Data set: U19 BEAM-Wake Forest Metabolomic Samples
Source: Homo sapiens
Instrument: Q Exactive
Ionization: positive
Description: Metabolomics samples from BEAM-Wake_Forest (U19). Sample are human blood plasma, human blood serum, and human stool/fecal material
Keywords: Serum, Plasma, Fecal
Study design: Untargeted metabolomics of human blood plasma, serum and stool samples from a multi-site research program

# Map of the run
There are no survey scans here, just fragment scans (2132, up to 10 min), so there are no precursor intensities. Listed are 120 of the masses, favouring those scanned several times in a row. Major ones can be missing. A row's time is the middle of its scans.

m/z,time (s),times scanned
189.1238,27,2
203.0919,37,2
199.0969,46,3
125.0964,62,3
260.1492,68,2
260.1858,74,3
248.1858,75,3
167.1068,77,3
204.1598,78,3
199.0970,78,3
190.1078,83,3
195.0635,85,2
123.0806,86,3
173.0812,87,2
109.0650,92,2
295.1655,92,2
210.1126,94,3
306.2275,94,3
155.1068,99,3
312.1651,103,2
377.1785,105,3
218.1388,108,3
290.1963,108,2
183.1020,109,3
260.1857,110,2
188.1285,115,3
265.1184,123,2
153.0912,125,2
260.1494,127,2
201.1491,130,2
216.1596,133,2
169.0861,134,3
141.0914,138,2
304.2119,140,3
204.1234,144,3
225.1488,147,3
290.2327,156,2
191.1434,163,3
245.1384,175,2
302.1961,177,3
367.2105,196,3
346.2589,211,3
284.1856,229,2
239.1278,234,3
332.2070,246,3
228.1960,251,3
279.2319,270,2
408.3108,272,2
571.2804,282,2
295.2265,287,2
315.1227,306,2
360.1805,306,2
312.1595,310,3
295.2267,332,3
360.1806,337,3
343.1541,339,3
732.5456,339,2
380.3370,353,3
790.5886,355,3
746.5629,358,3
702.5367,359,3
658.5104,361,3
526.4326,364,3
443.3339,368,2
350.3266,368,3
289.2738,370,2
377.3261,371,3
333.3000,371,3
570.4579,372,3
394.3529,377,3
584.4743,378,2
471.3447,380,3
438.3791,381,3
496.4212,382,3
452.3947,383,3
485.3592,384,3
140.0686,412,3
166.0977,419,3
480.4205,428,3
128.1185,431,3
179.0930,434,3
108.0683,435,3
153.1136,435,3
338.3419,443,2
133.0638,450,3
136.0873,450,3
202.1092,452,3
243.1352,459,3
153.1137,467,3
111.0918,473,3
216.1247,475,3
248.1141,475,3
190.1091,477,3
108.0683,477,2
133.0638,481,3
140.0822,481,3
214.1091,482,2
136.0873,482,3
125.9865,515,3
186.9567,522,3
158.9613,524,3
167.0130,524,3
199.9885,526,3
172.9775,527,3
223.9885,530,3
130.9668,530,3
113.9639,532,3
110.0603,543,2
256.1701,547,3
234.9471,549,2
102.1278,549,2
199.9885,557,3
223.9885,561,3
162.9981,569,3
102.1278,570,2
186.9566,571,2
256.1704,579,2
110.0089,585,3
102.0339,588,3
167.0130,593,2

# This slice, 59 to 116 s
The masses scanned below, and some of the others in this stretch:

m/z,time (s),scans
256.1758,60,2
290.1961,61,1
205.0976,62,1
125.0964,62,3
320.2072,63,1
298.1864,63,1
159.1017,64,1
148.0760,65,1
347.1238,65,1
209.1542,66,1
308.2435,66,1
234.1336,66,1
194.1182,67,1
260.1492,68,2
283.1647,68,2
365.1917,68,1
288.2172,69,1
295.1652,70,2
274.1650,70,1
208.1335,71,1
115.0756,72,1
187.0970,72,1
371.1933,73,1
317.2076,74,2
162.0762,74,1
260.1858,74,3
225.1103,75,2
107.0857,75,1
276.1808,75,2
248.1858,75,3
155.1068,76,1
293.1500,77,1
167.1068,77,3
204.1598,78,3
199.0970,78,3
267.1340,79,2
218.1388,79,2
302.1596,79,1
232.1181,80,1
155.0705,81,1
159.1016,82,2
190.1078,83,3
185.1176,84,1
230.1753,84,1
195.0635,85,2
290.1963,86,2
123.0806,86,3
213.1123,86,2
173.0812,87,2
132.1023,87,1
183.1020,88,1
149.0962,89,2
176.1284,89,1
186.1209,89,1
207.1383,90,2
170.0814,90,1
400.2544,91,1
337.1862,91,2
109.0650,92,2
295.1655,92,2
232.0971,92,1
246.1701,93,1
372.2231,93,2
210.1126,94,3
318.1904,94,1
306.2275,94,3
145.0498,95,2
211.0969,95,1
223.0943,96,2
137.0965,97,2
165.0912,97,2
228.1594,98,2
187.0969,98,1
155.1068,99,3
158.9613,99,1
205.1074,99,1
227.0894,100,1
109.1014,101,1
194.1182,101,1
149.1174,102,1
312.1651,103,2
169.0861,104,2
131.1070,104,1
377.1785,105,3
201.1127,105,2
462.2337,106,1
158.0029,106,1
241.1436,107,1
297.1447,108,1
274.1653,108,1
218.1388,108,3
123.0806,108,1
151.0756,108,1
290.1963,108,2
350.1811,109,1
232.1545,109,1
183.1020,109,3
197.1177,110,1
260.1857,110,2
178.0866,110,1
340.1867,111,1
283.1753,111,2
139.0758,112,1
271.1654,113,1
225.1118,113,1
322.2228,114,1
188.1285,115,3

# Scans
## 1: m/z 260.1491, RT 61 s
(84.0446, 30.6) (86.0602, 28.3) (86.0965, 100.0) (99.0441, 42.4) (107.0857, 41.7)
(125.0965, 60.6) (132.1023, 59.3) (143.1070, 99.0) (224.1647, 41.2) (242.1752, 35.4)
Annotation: Tentative composition C12H22NO5+. Confidence 0.62.
Peak formulas, by exact mass:
143.1070 C8H15O2+ (C4H7NO3 lost)
132.1023 C6H14NO2+ (C6H8O3 lost)
125.0965 C8H13O+ (C4H9NO4 lost)
107.0857 C8H11+ (C4H11NO5 lost)
99.0441 C5H7O2+ (C7H15NO3 lost)
86.0965 C5H12N+ (C7H10O5 lost)
86.0602 C4H8NO+ (C8H14O4 lost)
84.0446 C4H6NO+ (C8H16O4 lost)

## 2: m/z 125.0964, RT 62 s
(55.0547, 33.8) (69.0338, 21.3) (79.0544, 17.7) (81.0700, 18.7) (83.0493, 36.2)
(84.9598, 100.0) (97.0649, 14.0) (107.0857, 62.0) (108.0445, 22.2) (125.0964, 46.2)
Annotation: C8H13O+; most likely C8H12O as [M+H]+. No structure assigned. Confidence 0.76.
Possible structures for C8H12O [M+H]+ (probability):
3,5-Dimethyl-2-cyclohexen-1-one, CC1=CC(=O)CC(C)C1 4%
3,4-dimethylcyclohex-2-en-1-one, CC1=CC(=O)CCC1C 4%
2,5-dimethylcyclohex-2-en-1-one, CC1=CCC(C)CC1=O 4%
other 88%
Peak formulas, by exact mass:
125.0964 C8H13O+ (precursor)
107.0857 C8H11+ (H2O lost)
97.0649 C6H9O+ (C2H4 lost)
83.0493 C5H7O+ (C3H6 lost)
81.0700 C6H9+ (C2H4O lost)
79.0544 C6H7+ (C2H6O lost)
69.0338 C4H5O+ (C4H8 lost)
55.0547 C4H7+ (C4H6O lost)

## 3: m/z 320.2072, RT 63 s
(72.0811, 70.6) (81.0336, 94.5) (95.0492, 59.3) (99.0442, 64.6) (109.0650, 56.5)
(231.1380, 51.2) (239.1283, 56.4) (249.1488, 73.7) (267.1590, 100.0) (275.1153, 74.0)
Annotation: Fragments with one fitting formula: 109.0650 C7H9O+, 99.0442 C5H7O2+, 95.0492 C6H7O+, 81.0336 C5H5O+, 72.0811 C4H10N+. No confident formula. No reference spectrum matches.

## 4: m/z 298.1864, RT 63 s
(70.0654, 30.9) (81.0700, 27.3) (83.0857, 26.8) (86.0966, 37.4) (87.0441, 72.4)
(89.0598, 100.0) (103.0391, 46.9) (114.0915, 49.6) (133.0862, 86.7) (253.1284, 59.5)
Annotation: Ion formula C12H28NO7+; adduct and structure open. A better scan would help confirm this. Confidence 0.98.
Peak formulas, by exact mass:
253.1284 C10H21O7+ (C2H7N lost)
133.0862 C6H13O3+ (C6H15NO4 lost)
103.0391 C4H7O3+
89.0598 C4H9O2+
87.0441 C4H7O2+
83.0857 C6H11+
81.0700 C6H9+

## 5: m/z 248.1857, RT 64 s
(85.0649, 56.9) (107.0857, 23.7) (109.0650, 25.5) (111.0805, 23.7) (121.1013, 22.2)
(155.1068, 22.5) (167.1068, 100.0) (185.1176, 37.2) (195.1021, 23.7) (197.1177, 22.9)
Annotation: Tentative composition C12H26NO4+. Confidence 0.83.
Peak formulas, by exact mass:
185.1176 C10H17O3+
167.1068 C10H15O2+
155.1068 C9H15O2+
121.1013 C9H13+
111.0805 C7H11O+
109.0650 C7H9O+
107.0857 C8H11+
85.0649 C5H9O+ (C7H17NO3 lost)

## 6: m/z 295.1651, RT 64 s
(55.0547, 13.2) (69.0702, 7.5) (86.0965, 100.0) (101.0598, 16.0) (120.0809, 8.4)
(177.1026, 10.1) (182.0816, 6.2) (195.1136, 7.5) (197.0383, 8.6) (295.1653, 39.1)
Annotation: C15H23N2O4+; most likely C15H22N2O4 as [M+H]+. No structure assigned. Confidence 0.92. Likely class: Carboxylic acids and derivatives. A better scan would help confirm this.
Possible structures for C15H22N2O4 [M+H]+ (probability):
Ile-Tyr, CCC(C)C(N)C(=O)NC(Cc1ccc(O)cc1)C(=O)O 6%
H-Leu-Tyr-OH, CC(C)CC(N)C(=O)NC(Cc1ccc(O)cc1)C(=O)O 4%
other 90%
Peak formulas, by exact mass:
295.1653 C15H23N2O4+ (precursor)
195.1136 C10H15N2O2+ (C5H8O2 lost)
182.0816 C9H12NO3+ (C6H11NO lost)
177.1026 C10H13N2O+ (C5H10O3 lost)
120.0809 C8H10N+ (C7H13NO4 lost)
101.0598 C5H9O2+ (C10H14N2O2 lost)
86.0965 C5H12N+
69.0702 C5H9+
55.0547 C4H7+

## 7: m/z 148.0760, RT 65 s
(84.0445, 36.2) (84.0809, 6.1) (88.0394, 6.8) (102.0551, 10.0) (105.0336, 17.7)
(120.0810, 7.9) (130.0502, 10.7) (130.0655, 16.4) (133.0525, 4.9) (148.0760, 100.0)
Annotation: Ion formula C9H10NO+; adduct and structure open. Confidence 0.96.
Peak formulas, by exact mass:
148.0760 C9H10NO+ (precursor)
133.0525 C8H7NO+•
130.0655 C9H8N+ (H2O lost)
120.0810 C8H10N+ (CO lost)
105.0336 C7H5O+ (C2H5N lost)
84.0445 C4H6NO+ (C5H4 lost)

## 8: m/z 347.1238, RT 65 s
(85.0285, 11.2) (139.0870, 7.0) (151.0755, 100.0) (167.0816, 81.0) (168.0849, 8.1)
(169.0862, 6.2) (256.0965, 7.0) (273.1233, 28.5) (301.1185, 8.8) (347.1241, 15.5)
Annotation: C17H19N2O6+; most likely C17H18N2O6 as [M+H]+. No structure assigned. A better scan would help confirm this. Confidence 0.80.
Peak formulas, by exact mass:
347.1241 C17H19N2O6+ (precursor)
301.1185 C16H17N2O4+ (CH2O2 lost)
273.1233 C15H17N2O3+ (C2H2O3 lost)
256.0965 C15H14NO3+ (C2H5NO3 lost)
167.0816 C8H11N2O2+ (C9H8O4 lost)
151.0755 C9H11O2+ (C8H8N2O4 lost)
139.0870 C7H11N2O+
85.0285 C4H5O2+

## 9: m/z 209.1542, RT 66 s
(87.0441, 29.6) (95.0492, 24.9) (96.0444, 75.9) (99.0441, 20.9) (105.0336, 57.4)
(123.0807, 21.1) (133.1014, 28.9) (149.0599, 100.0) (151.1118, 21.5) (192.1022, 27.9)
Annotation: C13H21O2+; most likely C13H20O2 as [M+H]+. No structure assigned. A better scan would help confirm this. Confidence 0.92.
Peak formulas, by exact mass:
151.1118 C10H15O+ (C3H6O lost)
133.1014 C10H13+ (C3H8O2 lost)
123.0807 C8H11O+ (C5H10O lost)
105.0336 C7H5O+
99.0441 C5H7O2+ (C8H14 lost)
95.0492 C6H7O+ (C7H14O lost)
87.0441 C4H7O2+ (C9H14 lost)

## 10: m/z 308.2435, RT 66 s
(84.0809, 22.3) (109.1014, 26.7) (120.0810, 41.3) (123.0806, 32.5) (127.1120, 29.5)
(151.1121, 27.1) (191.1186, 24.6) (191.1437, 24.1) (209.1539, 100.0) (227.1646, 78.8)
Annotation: Ion formula C15H34NO5+; adduct and structure open. Confidence 0.93.
Peak formulas, by exact mass:
227.1646 C13H23O3+
209.1539 C13H21O2+
191.1437 C13H19O+
151.1121 C10H15O+
127.1120 C8H15O+
123.0806 C8H11O+
109.1014 C8H13+

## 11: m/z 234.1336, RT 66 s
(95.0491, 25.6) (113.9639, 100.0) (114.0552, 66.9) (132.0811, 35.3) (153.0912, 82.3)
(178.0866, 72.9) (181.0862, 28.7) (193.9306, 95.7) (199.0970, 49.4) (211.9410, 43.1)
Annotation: Ion formula C10H20NO5+; adduct and structure open. Confidence 0.97.
Peak formulas, by exact mass:
199.0970 C10H15O4+ (H2O + NH3 lost)
181.0862 C10H13O3+ (2 H2O + NH3 lost)
153.0912 C9H13O2+
95.0491 C6H7O+

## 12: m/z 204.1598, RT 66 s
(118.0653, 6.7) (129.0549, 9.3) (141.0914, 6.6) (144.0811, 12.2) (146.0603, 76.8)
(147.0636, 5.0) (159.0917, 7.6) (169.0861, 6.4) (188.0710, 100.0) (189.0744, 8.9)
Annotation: Tentative composition C10H22NO3+. This spectrum alone may not be enough to confirm it. Much of the strong signal is not assigned to this ion.

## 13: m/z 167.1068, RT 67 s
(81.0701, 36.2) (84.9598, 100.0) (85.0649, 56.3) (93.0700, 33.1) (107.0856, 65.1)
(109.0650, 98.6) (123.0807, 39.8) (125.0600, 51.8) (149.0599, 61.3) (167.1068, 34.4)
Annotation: Mass differences fit C3H6 to 125.0600, C2H4O2 to 107.0856. Fragments with one fitting formula: 125.0600 C7H9O2+, 123.0807 C8H11O+, 109.0650 C7H9O+, 107.0856 C8H11+, 93.0700 C7H9+, 85.0649 C5H9O+, 81.0701 C6H9+. No confident formula. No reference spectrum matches.

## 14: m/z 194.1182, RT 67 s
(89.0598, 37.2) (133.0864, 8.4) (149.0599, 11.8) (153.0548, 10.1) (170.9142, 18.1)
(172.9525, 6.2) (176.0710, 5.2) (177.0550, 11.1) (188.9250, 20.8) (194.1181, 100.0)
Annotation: Tentative composition C11H16NO2+. A better scan would help confirm this.

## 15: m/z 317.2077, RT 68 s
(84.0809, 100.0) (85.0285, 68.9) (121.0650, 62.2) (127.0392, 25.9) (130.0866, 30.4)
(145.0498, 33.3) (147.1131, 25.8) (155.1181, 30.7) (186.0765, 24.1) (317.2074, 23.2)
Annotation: C15H29N2O5+; most likely C15H28N2O5 as [M+H]+. No structure assigned. Confidence 0.89. Likely class: Carboxylic acids and derivatives.
Possible structures for C15H28N2O5 [M+H]+ (probability):
9-[[(1S)-5-amino-1-carboxypentyl]amino]-9-oxononanoic acid, NCCCCC(NC(=O)CCCCCCCC(=O)O)C(=O)O (in silico) 13%
9-[[(5S)-5-amino-5-carboxypentyl]amino]-9-oxononanoic acid, NC(CCCCNC(=O)CCCCCCCC(=O)O)C(=O)O 10%
other 77%
Peak formulas, by exact mass:
317.2074 C15H29N2O5+ (precursor)
186.0765 C8H12NO4+ (C7H17NO lost)
155.1181 C8H15N2O+ (C7H14O4 lost)
147.1131 C6H15N2O2+ (C9H14O3 lost)
145.0498 C6H9O4+ (C9H20N2O lost)
130.0866 C6H12NO2+ (C9H17NO3 lost)
127.0392 C6H7O3+ (C9H22N2O2 lost)
121.0650 C8H9O+
85.0285 C4H5O2+
84.0809 C5H10N+

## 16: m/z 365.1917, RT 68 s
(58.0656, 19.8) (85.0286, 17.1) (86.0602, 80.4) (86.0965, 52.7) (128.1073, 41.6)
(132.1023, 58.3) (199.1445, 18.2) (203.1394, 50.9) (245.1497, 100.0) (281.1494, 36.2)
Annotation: C15H29N2O8+; most likely C15H28N2O8 as [M+H]+. No structure assigned. Confidence 0.93. Likely class: Carboxylic acids and derivatives.
Peak formulas, by exact mass:
281.1494 C14H21N2O4+
245.1497 C11H21N2O4+ (C4H8O4 lost)
203.1394 C9H19N2O3+ (C6H10O5 lost)
199.1445 C10H19N2O2+ (C5H10O6 lost)
132.1023 C6H14NO2+
128.1073 C7H14NO+
86.0965 C5H12N+
86.0602 C4H8NO+
85.0286 C4H5O2+
58.0656 C3H8N+

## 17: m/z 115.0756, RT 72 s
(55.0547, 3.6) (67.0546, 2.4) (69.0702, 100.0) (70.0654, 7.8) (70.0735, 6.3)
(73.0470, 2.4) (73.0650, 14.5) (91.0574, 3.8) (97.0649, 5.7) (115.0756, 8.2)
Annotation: C6H11O2+; most likely C6H10O2 as [M+H]+. No structure assigned. Confidence 0.99. Likely class: Lactones.
Possible structures for C6H10O2 [M+H]+ (probability):
Caprolactone, O=C1CCCCCO1 31%
5-Hexanolide, CC1CCCC(=O)O1 5%
Gamma-Caprolactone, CCC1CCC(=O)O1 4%
other 60%
Peak formulas, by exact mass:
115.0756 C6H11O2+ (precursor)
97.0649 C6H9O+ (H2O lost)
73.0650 C4H9O+ (C2H2O lost)
69.0702 C5H9+ (CH2O2 lost)

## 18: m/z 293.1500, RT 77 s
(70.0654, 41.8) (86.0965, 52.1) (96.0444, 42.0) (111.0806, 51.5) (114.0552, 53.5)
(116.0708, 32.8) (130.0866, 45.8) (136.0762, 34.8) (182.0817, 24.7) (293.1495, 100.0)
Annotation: C15H21N2O4+; most likely C15H20N2O4 as [M+H]+. No structure assigned. Confidence 0.84.
Peak formulas, by exact mass:
293.1495 C15H21N2O4+ (precursor)
182.0817 C9H12NO3+ (C6H9NO lost)
136.0762 C8H10NO+ (C7H11NO3 lost)
130.0866 C6H12NO2+ (C9H9NO2 lost)
116.0708 C5H10NO2+ (C10H11NO2 lost)
114.0552 C5H8NO2+ (C10H13NO2 lost)
111.0806 C7H11O+ (C8H10N2O3 lost)
96.0444 C5H6NO+ (C10H15NO3 lost)
86.0965 C5H12N+
70.0654 C4H8N+

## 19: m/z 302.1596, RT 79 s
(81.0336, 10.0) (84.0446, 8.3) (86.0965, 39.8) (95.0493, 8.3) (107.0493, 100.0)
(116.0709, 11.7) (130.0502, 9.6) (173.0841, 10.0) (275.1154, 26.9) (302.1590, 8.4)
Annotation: Tentative composition C14H24NO6+. Confidence 0.61.
Peak formulas, by exact mass:
302.1590 C14H24NO6+ (precursor)
130.0502 C5H8NO3+ (C9H16O3 lost)
116.0709 C5H10NO2+ (C9H14O4 lost)
107.0493 C7H7O+ (C7H17NO5 lost)
95.0493 C6H7O+
86.0965 C5H12N+
84.0446 C4H6NO+
81.0336 C5H5O+

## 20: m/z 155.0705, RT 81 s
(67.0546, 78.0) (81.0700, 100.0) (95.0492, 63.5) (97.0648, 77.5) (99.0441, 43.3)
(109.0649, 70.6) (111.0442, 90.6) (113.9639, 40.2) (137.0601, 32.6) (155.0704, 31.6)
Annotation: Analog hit: 2-(hydroxymethyl)benzoic acid | O=C(O)c1ccccc1CO | [M+H]+ | delta +2.0157 | +H2. Ion C8H11O3+, neutral C8H10O3. The formula is firmer than the structure.
Peak formulas, by exact mass:
155.0704 C8H11O3+ (precursor)
137.0601 C8H9O2+ (H2O lost)
111.0442 C6H7O2+ (C2H4O lost)
109.0649 C7H9O+ (CH2O2 lost)
99.0441 C5H7O2+ (C3H4O lost)
97.0648 C6H9O+ (C2H2O2 lost)
95.0492 C6H7O+ (C2H4O2 lost)
81.0700 C6H9+ (C2H2O3 lost)
67.0546 C5H7+ (C3H4O3 lost)

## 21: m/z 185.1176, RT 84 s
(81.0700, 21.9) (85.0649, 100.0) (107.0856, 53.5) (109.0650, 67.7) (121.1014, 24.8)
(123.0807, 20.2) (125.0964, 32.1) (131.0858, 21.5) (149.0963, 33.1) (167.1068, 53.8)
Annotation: Ion formula C10H17O3+; adduct and structure open. Confidence 0.99.
Peak formulas, by exact mass:
167.1068 C10H15O2+ (H2O lost)
149.0963 C10H13O+ (2 H2O lost)
131.0858 C10H11+ (3 H2O lost)
125.0964 C8H13O+ (C2H4O2 lost)
123.0807 C8H11O+ (C2H6O2 lost)
121.1014 C9H13+ (CH2O2 + H2O lost)
109.0650 C7H9O+ (C3H8O2 lost)
107.0856 C8H11+ (C2H6O3 lost)
85.0649 C5H9O+ (C5H8O2 lost)
81.0700 C6H9+ (C4H8O3 lost)

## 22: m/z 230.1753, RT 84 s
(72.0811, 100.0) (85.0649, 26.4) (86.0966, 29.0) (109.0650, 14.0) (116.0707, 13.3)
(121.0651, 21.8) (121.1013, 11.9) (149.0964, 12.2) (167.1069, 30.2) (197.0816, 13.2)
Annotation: Ion formula C12H24NO3+; adduct and structure open. Confidence 1.00.
Peak formulas, by exact mass:
167.1069 C10H15O2+
149.0964 C10H13O+
121.1013 C9H13+
121.0651 C8H9O+
109.0650 C7H9O+
85.0649 C5H9O+ (C7H15NO2 lost)

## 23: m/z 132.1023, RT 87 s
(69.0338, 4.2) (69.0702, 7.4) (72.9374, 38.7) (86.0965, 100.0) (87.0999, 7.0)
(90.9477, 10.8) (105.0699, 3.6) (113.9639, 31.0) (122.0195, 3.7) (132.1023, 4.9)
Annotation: C6H14NO2+; most likely C6H13NO2 as [M+H]+. No structure assigned. Confidence 0.97. Likely class: Carboxylic acids and derivatives.
Possible structures for C6H13NO2 [M+H]+ (probability):
Leucine, CC(C)CC(N)C(=O)O 22%
Isoleucine, CCC(C)C(N)C(=O)O 12%
Norleucine, CCCCC(N)C(=O)O 5%
other 61%
Peak formulas, by exact mass:
132.1023 C6H14NO2+ (precursor)
86.0965 C5H12N+ (CH2O2 lost)
69.0702 C5H9+ (CH5NO2 lost)
69.0338 C4H5O+

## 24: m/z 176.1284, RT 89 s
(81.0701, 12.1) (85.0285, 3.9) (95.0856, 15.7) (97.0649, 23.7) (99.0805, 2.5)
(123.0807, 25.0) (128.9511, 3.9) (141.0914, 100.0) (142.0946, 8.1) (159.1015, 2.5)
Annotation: C8H18NO3+; most likely C8H14O3 as [M+NH4]+. No structure assigned. Confidence 0.91.
Peak formulas, by exact mass:
141.0914 C8H13O2+ (H2O + NH3 lost)
123.0807 C8H11O+ (2 H2O + NH3 lost)
97.0649 C6H9O+
95.0856 C7H11+
81.0701 C6H9+

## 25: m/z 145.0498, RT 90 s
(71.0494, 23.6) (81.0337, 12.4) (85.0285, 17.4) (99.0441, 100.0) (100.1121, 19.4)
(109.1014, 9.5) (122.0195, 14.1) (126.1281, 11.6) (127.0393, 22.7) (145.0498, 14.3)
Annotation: Ion formula C6H9O4+; adduct and structure open. Confidence 1.00.
Peak formulas, by exact mass:
145.0498 C6H9O4+ (precursor)
127.0393 C6H7O3+ (H2O lost)
99.0441 C5H7O2+ (CH2O2 lost)
85.0285 C4H5O2+ (C2H4O2 lost)
81.0337 C5H5O+ (CH2O2 + H2O lost)
71.0494 C4H7O+ (C2H2O3 lost)

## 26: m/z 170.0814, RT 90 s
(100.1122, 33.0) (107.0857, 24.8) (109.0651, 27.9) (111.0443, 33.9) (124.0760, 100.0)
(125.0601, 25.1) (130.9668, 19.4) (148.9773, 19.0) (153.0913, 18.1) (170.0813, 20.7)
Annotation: Ion formula C8H12NO3+; adduct and structure open. Confidence 0.99.
Peak formulas, by exact mass:
170.0813 C8H12NO3+ (precursor)
125.0601 C7H9O2+ (CH3NO lost)
124.0760 C7H10NO+ (CH2O2 lost)
111.0443 C6H7O2+ (C2H5NO lost)
109.0651 C7H9O+ (CH3NO2 lost)

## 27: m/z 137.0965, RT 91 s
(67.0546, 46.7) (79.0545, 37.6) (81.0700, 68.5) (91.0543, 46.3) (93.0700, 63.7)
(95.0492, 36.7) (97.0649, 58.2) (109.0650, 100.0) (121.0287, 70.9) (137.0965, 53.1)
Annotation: Ion formula C9H13O+; adduct and structure open. Confidence 1.00.
Peak formulas, by exact mass:
137.0965 C9H13O+ (precursor)
109.0650 C7H9O+ (C2H4 lost)
97.0649 C6H9O+ (C3H4 lost)
95.0492 C6H7O+ (C3H6 lost)
93.0700 C7H9+ (C2H4O lost)
91.0543 C7H7+ (C2H6O lost)
81.0700 C6H9+ (C3H4O lost)
79.0545 C6H7+ (C3H6O lost)
67.0546 C5H7+ (C4H6O lost)

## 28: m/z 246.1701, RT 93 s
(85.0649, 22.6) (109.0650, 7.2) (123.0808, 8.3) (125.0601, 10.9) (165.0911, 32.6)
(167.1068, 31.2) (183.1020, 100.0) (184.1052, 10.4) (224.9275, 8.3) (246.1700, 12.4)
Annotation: C12H24NO4+; most likely C12H20O4 as [M+NH4]+. No structure assigned. Confidence 0.95.
Peak formulas, by exact mass:
246.1700 C12H24NO4+ (precursor)
183.1020 C10H15O3+
167.1068 C10H15O2+
165.0911 C10H13O2+
125.0601 C7H9O2+
123.0808 C8H11O+
109.0650 C7H9O+
85.0649 C5H9O+ (C7H15NO3 lost)

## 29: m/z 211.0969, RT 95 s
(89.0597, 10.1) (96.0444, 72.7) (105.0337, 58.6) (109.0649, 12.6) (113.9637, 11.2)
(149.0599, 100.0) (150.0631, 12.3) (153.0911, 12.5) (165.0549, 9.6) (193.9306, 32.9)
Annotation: C11H15O4+; most likely C11H14O4 as [M+H]+. No structure assigned. Confidence 0.99. Likely class: Benzene and substituted derivatives.
Possible structures for C11H14O4 [M+H]+ (probability):
2-(2-Hydroxyethoxy)ethyl benzoate, O=C(OCCOCCO)c1ccccc1 44%
other 56%
Peak formulas, by exact mass:
165.0549 C9H9O3+ (C2H6O lost)
153.0911 C9H13O2+ (C2H2O2 lost)
149.0599 C9H9O2+ (C2H6O2 lost)
109.0649 C7H9O+ (C4H6O3 lost)
105.0337 C7H5O+ (C4H10O3 lost)
89.0597 C4H9O2+ (C7H6O2 lost)

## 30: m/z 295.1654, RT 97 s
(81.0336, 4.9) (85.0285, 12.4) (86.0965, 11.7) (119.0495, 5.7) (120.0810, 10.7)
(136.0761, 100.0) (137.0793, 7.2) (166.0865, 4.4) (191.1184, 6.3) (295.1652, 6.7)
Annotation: Level 3: C15H22N2O4 | [M+H]+ | H-Tyr-Leu-OH or isomer | CC(C)CC(NC(=O)C(N)Cc1ccc(O)cc1)C(=O)O Ambiguous: H-Tyr-Ile-OH (CCC(C)C(NC(=O)C(N)Cc1ccc(O)cc1)C(=O)O) fits too. Compound class: Carboxylic acids and derivatives.
Peak formulas, by exact mass:
295.1652 C15H23N2O4+ (precursor)
166.0865 C9H12NO2+ (C6H11NO2 lost)
136.0761 C8H10NO+ (C7H13NO3 lost)
120.0810 C8H10N+ (C7H13NO4 lost)
119.0495 C8H7O+ (C7H16N2O3 lost)
86.0965 C5H12N+

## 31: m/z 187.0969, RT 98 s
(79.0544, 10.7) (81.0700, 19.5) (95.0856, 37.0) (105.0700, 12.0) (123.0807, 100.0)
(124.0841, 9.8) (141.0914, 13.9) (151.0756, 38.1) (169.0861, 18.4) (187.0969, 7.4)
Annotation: Ion formula C9H15O4+; adduct and structure open. Confidence 1.00.
Peak formulas, by exact mass:
187.0969 C9H15O4+ (precursor)
169.0861 C9H13O3+ (H2O lost)
151.0756 C9H11O2+ (2 H2O lost)
141.0914 C8H13O2+ (CH2O2 lost)
123.0807 C8H11O+ (CH2O2 + H2O lost)
105.0700 C8H9+
95.0856 C7H11+ (C2H4O4 lost)
81.0700 C6H9+ (C3H6O4 lost)
79.0544 C6H7+ (C3H8O4 lost)

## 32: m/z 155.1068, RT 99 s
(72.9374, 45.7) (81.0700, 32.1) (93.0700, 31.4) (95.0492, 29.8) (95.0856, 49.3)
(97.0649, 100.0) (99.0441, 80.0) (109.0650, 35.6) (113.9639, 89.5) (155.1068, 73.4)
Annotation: Ion formula C9H15O2+; adduct and structure open. May be an in-source fragment. Confidence 1.00.
Peak formulas, by exact mass:
155.1068 C9H15O2+ (precursor)
109.0650 C7H9O+ (C2H6O lost)
99.0441 C5H7O2+ (C4H8 lost)
97.0649 C6H9O+ (C3H6O lost)
95.0856 C7H11+ (C2H4O2 lost)
95.0492 C6H7O+ (C3H8O lost)
93.0700 C7H9+ (C2H6O2 lost)
81.0700 C6H9+ (C3H6O2 lost)

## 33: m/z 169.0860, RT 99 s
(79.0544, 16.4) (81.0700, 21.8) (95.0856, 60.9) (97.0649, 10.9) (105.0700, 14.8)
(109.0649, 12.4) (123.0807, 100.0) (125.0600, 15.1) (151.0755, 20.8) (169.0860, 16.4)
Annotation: Ion formula C9H13O3+; adduct and structure open. Confidence 1.00.
Peak formulas, by exact mass:
169.0860 C9H13O3+ (precursor)
151.0755 C9H11O2+ (H2O lost)
125.0600 C7H9O2+ (C2H4O lost)
123.0807 C8H11O+ (CH2O2 lost)
109.0649 C7H9O+ (C2H4O2 lost)
105.0700 C8H9+ (CH2O2 + H2O lost)
97.0649 C6H9O+ (C3H4O2 lost)
95.0856 C7H11+ (C2H2O3 lost)
81.0700 C6H9+ (C3H4O3 lost)
79.0544 C6H7+ (C3H6O3 lost)

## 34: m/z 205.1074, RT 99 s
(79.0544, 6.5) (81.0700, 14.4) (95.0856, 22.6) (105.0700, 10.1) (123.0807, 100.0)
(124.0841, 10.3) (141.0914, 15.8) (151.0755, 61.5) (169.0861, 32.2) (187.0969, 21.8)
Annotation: C9H17O5+; most likely C9H16O5 as [M+H]+. No structure assigned. Confidence 0.98.
Peak formulas, by exact mass:
187.0969 C9H15O4+ (H2O lost)
169.0861 C9H13O3+ (2 H2O lost)
151.0755 C9H11O2+ (3 H2O lost)
141.0914 C8H13O2+ (CH2O2 + H2O lost)
123.0807 C8H11O+
105.0700 C8H9+
95.0856 C7H11+ (C2H6O5 lost)
81.0700 C6H9+ (C3H8O5 lost)
79.0544 C6H7+

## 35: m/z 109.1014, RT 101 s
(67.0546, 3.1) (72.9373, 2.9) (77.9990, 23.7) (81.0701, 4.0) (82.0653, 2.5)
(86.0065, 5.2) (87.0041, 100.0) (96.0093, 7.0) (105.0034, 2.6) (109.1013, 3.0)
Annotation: Ion formula C8H13+; adduct and structure open. May be an in-source fragment. Much of the strong signal is not assigned to this ion.

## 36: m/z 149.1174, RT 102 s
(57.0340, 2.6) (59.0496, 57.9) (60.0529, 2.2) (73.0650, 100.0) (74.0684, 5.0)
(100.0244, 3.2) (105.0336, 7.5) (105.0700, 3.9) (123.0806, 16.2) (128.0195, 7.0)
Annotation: C7H17O3+; most likely C7H16O3 as [M+H]+. No structure assigned. Confidence 0.92. Likely class: Organooxygen compounds. A better scan would help confirm this.
Peak formulas, by exact mass:
73.0650 C4H9O+ (C3H8O2 lost)
59.0496 C3H7O+ (C4H10O2 lost)

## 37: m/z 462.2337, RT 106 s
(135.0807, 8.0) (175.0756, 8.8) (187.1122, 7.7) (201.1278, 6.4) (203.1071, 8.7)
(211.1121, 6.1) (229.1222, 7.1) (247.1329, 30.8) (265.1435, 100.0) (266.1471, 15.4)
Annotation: C21H36NO10+; most likely C21H32O10 as [M+NH4]+. No structure assigned. Confidence 0.99. Likely class: Prenol lipids.
Possible structures for C21H32O10 [M+NH4]+ (probability):
dihydrophaseic acid 4-O-glucoside, CC(C=CC1(O)C2(C)COC1(C)CC(OC1OC(CO)C(O)C(O)C1O)C2)=CC(=O)O 28%
CC1C2(OC3OC(CO)C(O)C(O)C3O)CC34CC(=O)OC3(CC(O)C4C)C1(C)CO2 5%
other 67%
Peak formulas, by exact mass:
265.1435 C15H21O4+ (C6H15NO6 lost)
247.1329 C15H19O3+
229.1222 C15H17O2+
211.1121 C15H15O+
203.1071 C13H15O2+
201.1278 C14H17O+
187.1122 C13H15O+
175.0756 C11H11O2+
135.0807 C9H11O+

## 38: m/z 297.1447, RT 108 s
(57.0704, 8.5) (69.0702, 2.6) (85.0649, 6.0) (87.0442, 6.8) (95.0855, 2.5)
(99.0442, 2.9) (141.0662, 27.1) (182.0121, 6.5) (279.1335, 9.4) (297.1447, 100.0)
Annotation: Tentative composition C14H21N2O5+. Confidence 0.81.
Peak formulas, by exact mass:
297.1447 C14H21N2O5+ (precursor)
279.1335 C14H19N2O4+ (H2O lost)
141.0662 C6H9N2O2+ (C8H12O3 lost)
99.0442 C5H7O2+ (C9H14N2O3 lost)
95.0855 C7H11+
87.0442 C4H7O2+
85.0649 C5H9O+
69.0702 C5H9+
57.0704 C4H9+

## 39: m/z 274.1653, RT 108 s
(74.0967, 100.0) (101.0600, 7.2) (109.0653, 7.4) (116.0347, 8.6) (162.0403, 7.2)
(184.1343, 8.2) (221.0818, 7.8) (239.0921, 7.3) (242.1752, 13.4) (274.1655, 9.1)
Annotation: Ion formula C13H24NO5+; adduct and structure open. Confidence 0.94.
Peak formulas, by exact mass:
274.1655 C13H24NO5+ (precursor)
184.1343 C10H18NO2+ (C3H6O3 lost)
162.0403 C5H8NO5+ (C8H16 lost)
116.0347 C4H6NO3+ (C9H18O2 lost)
109.0653 C7H9O+ (C6H15NO4 lost)
101.0600 C5H9O2+ (C8H15NO3 lost)
74.0967 C4H12N+

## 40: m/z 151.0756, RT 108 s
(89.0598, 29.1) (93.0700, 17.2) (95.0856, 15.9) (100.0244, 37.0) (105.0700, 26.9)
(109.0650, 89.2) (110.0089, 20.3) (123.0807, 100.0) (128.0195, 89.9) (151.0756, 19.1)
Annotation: Ion formula C9H11O2+; adduct and structure open. Confidence 0.96.
Peak formulas, by exact mass:
151.0756 C9H11O2+ (precursor)
123.0807 C8H11O+ (CO lost)
109.0650 C7H9O+ (C2H2O lost)
105.0700 C8H9+ (CH2O2 lost)
95.0856 C7H11+ (C2O2 lost)
93.0700 C7H9+ (C2H2O2 lost)

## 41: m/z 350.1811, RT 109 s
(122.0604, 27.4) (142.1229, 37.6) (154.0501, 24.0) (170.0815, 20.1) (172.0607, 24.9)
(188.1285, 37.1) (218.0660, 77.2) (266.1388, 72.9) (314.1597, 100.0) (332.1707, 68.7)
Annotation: C15H28NO8+; most likely C15H27NO8 as [M+H]+. No structure assigned. Confidence 0.99.
Peak formulas, by exact mass:
332.1707 C15H26NO7+ (H2O lost)
314.1597 C15H24NO6+ (2 H2O lost)
266.1388 C14H20NO4+
218.0660 C8H12NO6+ (C7H16O2 lost)
188.1285 C9H18NO3+ (C6H10O5 lost)
172.0607 C7H10NO4+ (C8H18O4 lost)
170.0815 C8H12NO3+ (C7H16O5 lost)
154.0501 C7H8NO3+
142.1229 C8H16NO+
122.0604 C7H8NO+

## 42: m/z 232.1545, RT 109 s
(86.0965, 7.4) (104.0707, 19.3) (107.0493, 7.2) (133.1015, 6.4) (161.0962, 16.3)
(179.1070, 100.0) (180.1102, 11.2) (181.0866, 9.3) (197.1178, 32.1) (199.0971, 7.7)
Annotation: C11H22NO4+; most likely C11H18O4 as [M+NH4]+. No structure assigned. Confidence 0.96.
Peak formulas, by exact mass:
197.1178 C11H17O3+ (H2O + NH3 lost)
179.1070 C11H15O2+ (2 H2O + NH3 lost)
161.0962 C11H13O+
133.1015 C10H13+
107.0493 C7H7O+

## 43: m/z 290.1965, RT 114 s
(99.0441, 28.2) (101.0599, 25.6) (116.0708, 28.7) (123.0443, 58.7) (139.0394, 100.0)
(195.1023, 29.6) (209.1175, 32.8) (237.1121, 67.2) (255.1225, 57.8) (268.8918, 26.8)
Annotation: Tentative composition C14H28NO5+. A better scan would help confirm this. Confidence 0.83.
Peak formulas, by exact mass:
209.1175 C12H17O3+
195.1023 C11H15O3+
139.0394 C7H7O3+
123.0443 C7H7O2+
116.0708 C5H10NO2+ (C9H18O3 lost)
101.0599 C5H9O2+ (C9H19NO3 lost)
99.0441 C5H7O2+ (C9H21NO3 lost)

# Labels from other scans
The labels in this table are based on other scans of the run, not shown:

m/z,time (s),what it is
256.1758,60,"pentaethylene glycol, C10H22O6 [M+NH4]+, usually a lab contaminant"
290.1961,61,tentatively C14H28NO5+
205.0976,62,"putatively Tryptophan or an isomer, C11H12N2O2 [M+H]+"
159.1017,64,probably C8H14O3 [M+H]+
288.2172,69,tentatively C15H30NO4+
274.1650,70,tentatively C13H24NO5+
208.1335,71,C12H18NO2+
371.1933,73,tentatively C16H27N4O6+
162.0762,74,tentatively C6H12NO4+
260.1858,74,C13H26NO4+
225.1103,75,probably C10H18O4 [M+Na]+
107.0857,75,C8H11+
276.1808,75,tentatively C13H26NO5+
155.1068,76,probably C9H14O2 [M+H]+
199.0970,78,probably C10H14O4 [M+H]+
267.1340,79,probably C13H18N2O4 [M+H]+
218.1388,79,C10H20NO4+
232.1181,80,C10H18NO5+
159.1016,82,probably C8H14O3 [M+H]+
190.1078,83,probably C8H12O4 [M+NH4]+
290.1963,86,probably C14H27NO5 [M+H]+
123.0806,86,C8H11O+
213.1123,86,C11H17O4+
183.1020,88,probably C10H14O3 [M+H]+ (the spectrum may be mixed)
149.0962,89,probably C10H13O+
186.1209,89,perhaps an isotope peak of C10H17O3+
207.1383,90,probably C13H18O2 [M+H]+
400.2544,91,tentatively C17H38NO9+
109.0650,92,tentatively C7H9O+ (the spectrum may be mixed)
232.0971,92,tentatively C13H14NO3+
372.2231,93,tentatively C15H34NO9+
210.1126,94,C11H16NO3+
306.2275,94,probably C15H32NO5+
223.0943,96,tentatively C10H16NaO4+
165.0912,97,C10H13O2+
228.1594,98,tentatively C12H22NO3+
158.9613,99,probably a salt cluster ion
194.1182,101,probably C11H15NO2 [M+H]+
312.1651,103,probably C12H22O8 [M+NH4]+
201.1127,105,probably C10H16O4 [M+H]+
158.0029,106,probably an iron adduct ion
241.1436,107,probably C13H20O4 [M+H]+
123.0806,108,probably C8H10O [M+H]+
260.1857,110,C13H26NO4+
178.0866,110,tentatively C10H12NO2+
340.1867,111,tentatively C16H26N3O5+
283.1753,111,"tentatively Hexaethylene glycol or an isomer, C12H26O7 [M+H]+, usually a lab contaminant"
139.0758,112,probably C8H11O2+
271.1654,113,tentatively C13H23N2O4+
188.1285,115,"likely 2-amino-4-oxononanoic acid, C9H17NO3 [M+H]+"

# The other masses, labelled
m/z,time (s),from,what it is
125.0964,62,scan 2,probably C8H12O [M+H]+
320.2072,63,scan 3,no label
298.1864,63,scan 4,probably C12H28NO7+
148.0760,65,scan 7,C9H10NO+
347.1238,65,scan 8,probably C17H18N2O6 [M+H]+
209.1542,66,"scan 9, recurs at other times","probably C13H20O2 [M+H]+ (perhaps background, or a peak's tail)"
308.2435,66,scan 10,C15H34NO5+
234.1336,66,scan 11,C10H20NO5+
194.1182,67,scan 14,tentatively C11H16NO2+
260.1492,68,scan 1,tentatively C12H22NO5+
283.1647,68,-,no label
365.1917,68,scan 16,probably C15H28N2O8 [M+H]+
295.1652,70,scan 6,probably C15H22N2O4 [M+H]+
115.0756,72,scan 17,probably C6H10O2 [M+H]+
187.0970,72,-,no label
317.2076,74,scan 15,probably C15H28N2O5 [M+H]+
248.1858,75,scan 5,tentatively C12H26NO4+
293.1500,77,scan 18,probably C15H20N2O4 [M+H]+
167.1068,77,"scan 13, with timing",probably [M+H-2H2O]+ of the molecule that gives 225.1103 (C10H18O4)
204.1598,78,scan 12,tentatively C10H22NO3+ (the spectrum may be mixed)
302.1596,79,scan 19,tentatively C14H24NO6+
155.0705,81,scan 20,probably C8H10O3 [M+H]+
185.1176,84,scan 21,C10H17O3+
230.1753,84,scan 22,C12H24NO3+
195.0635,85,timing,probably [M+Na]+ of the molecule that gives 190.1078 (C8H12O4)
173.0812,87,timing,probably [M+H]+ of the molecule that gives 190.1078 (C8H12O4)
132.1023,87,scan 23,probably C6H13NO2 [M+H]+
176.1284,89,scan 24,probably C8H14O3 [M+NH4]+
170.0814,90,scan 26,C8H12NO3+
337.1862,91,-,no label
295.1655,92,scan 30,"tentatively H-Tyr-Leu-OH or an isomer, C15H22N2O4 [M+H]+"
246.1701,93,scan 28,probably C12H20O4 [M+NH4]+
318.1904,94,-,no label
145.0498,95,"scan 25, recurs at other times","C6H9O4+ (perhaps background, or a peak's tail)"
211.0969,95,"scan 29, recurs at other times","probably C11H14O4 [M+H]+ (perhaps background, or a peak's tail)"
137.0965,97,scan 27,C9H13O+
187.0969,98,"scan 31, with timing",probably [M+H-H2O]+ of the molecule that gives 205.1074 (C9H16O5)
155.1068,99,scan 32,C9H15O2+
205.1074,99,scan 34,probably C9H16O5 [M+H]+
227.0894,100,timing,probably [M+Na]+ of the molecule that gives 205.1074 (C9H16O5)
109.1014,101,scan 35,probably C8H13+ (the spectrum may be mixed)
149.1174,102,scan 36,probably C7H16O3 [M+H]+
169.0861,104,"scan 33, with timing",probably [M+H-2H2O]+ of the molecule that gives 205.1074 (C9H16O5)
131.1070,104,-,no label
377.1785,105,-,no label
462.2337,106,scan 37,probably C21H32O10 [M+NH4]+
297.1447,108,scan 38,tentatively C14H21N2O5+
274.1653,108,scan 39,C13H24NO5+
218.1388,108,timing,probably [M+NH4]+ of the molecule that gives 201.1127 (C10H16O4)
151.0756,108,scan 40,C9H11O2+
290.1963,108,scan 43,tentatively C14H28NO5+
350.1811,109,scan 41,probably C15H27NO8 [M+H]+
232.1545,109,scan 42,probably C11H18O4 [M+NH4]+
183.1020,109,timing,probably [M+H-H2O]+ of the molecule that gives 201.1127 (C10H16O4)
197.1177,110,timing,probably [M+H-H2O]+ of the molecule that gives 232.1545 (C11H18O4)
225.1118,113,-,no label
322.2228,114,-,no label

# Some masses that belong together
- At 75 s, 2 masses probably come from one molecule, C10H18O4: 225.1103 [M+Na]+ and 167.1068 [M+H-2H2O]+.
- At 83 s, 3 masses probably come from one molecule, C8H12O4: 190.1078 [M+NH4]+, 173.0812 [M+H]+ and 195.0635 [M+Na]+.
- At 99 s, 4 masses probably come from one molecule, C9H16O5: 205.1074 [M+H]+, 227.0894 [M+Na]+, 187.0969 [M+H-H2O]+ and 169.0861 [M+H-2H2O]+.
- At 105 s, 3 masses probably come from one molecule, C10H16O4: 201.1127 [M+H]+, 218.1388 [M+NH4]+ and 183.1020 [M+H-H2O]+.
- At 109 s, 2 masses probably come from one molecule, C11H18O4: 232.1545 [M+NH4]+ and 197.1177 [M+H-H2O]+.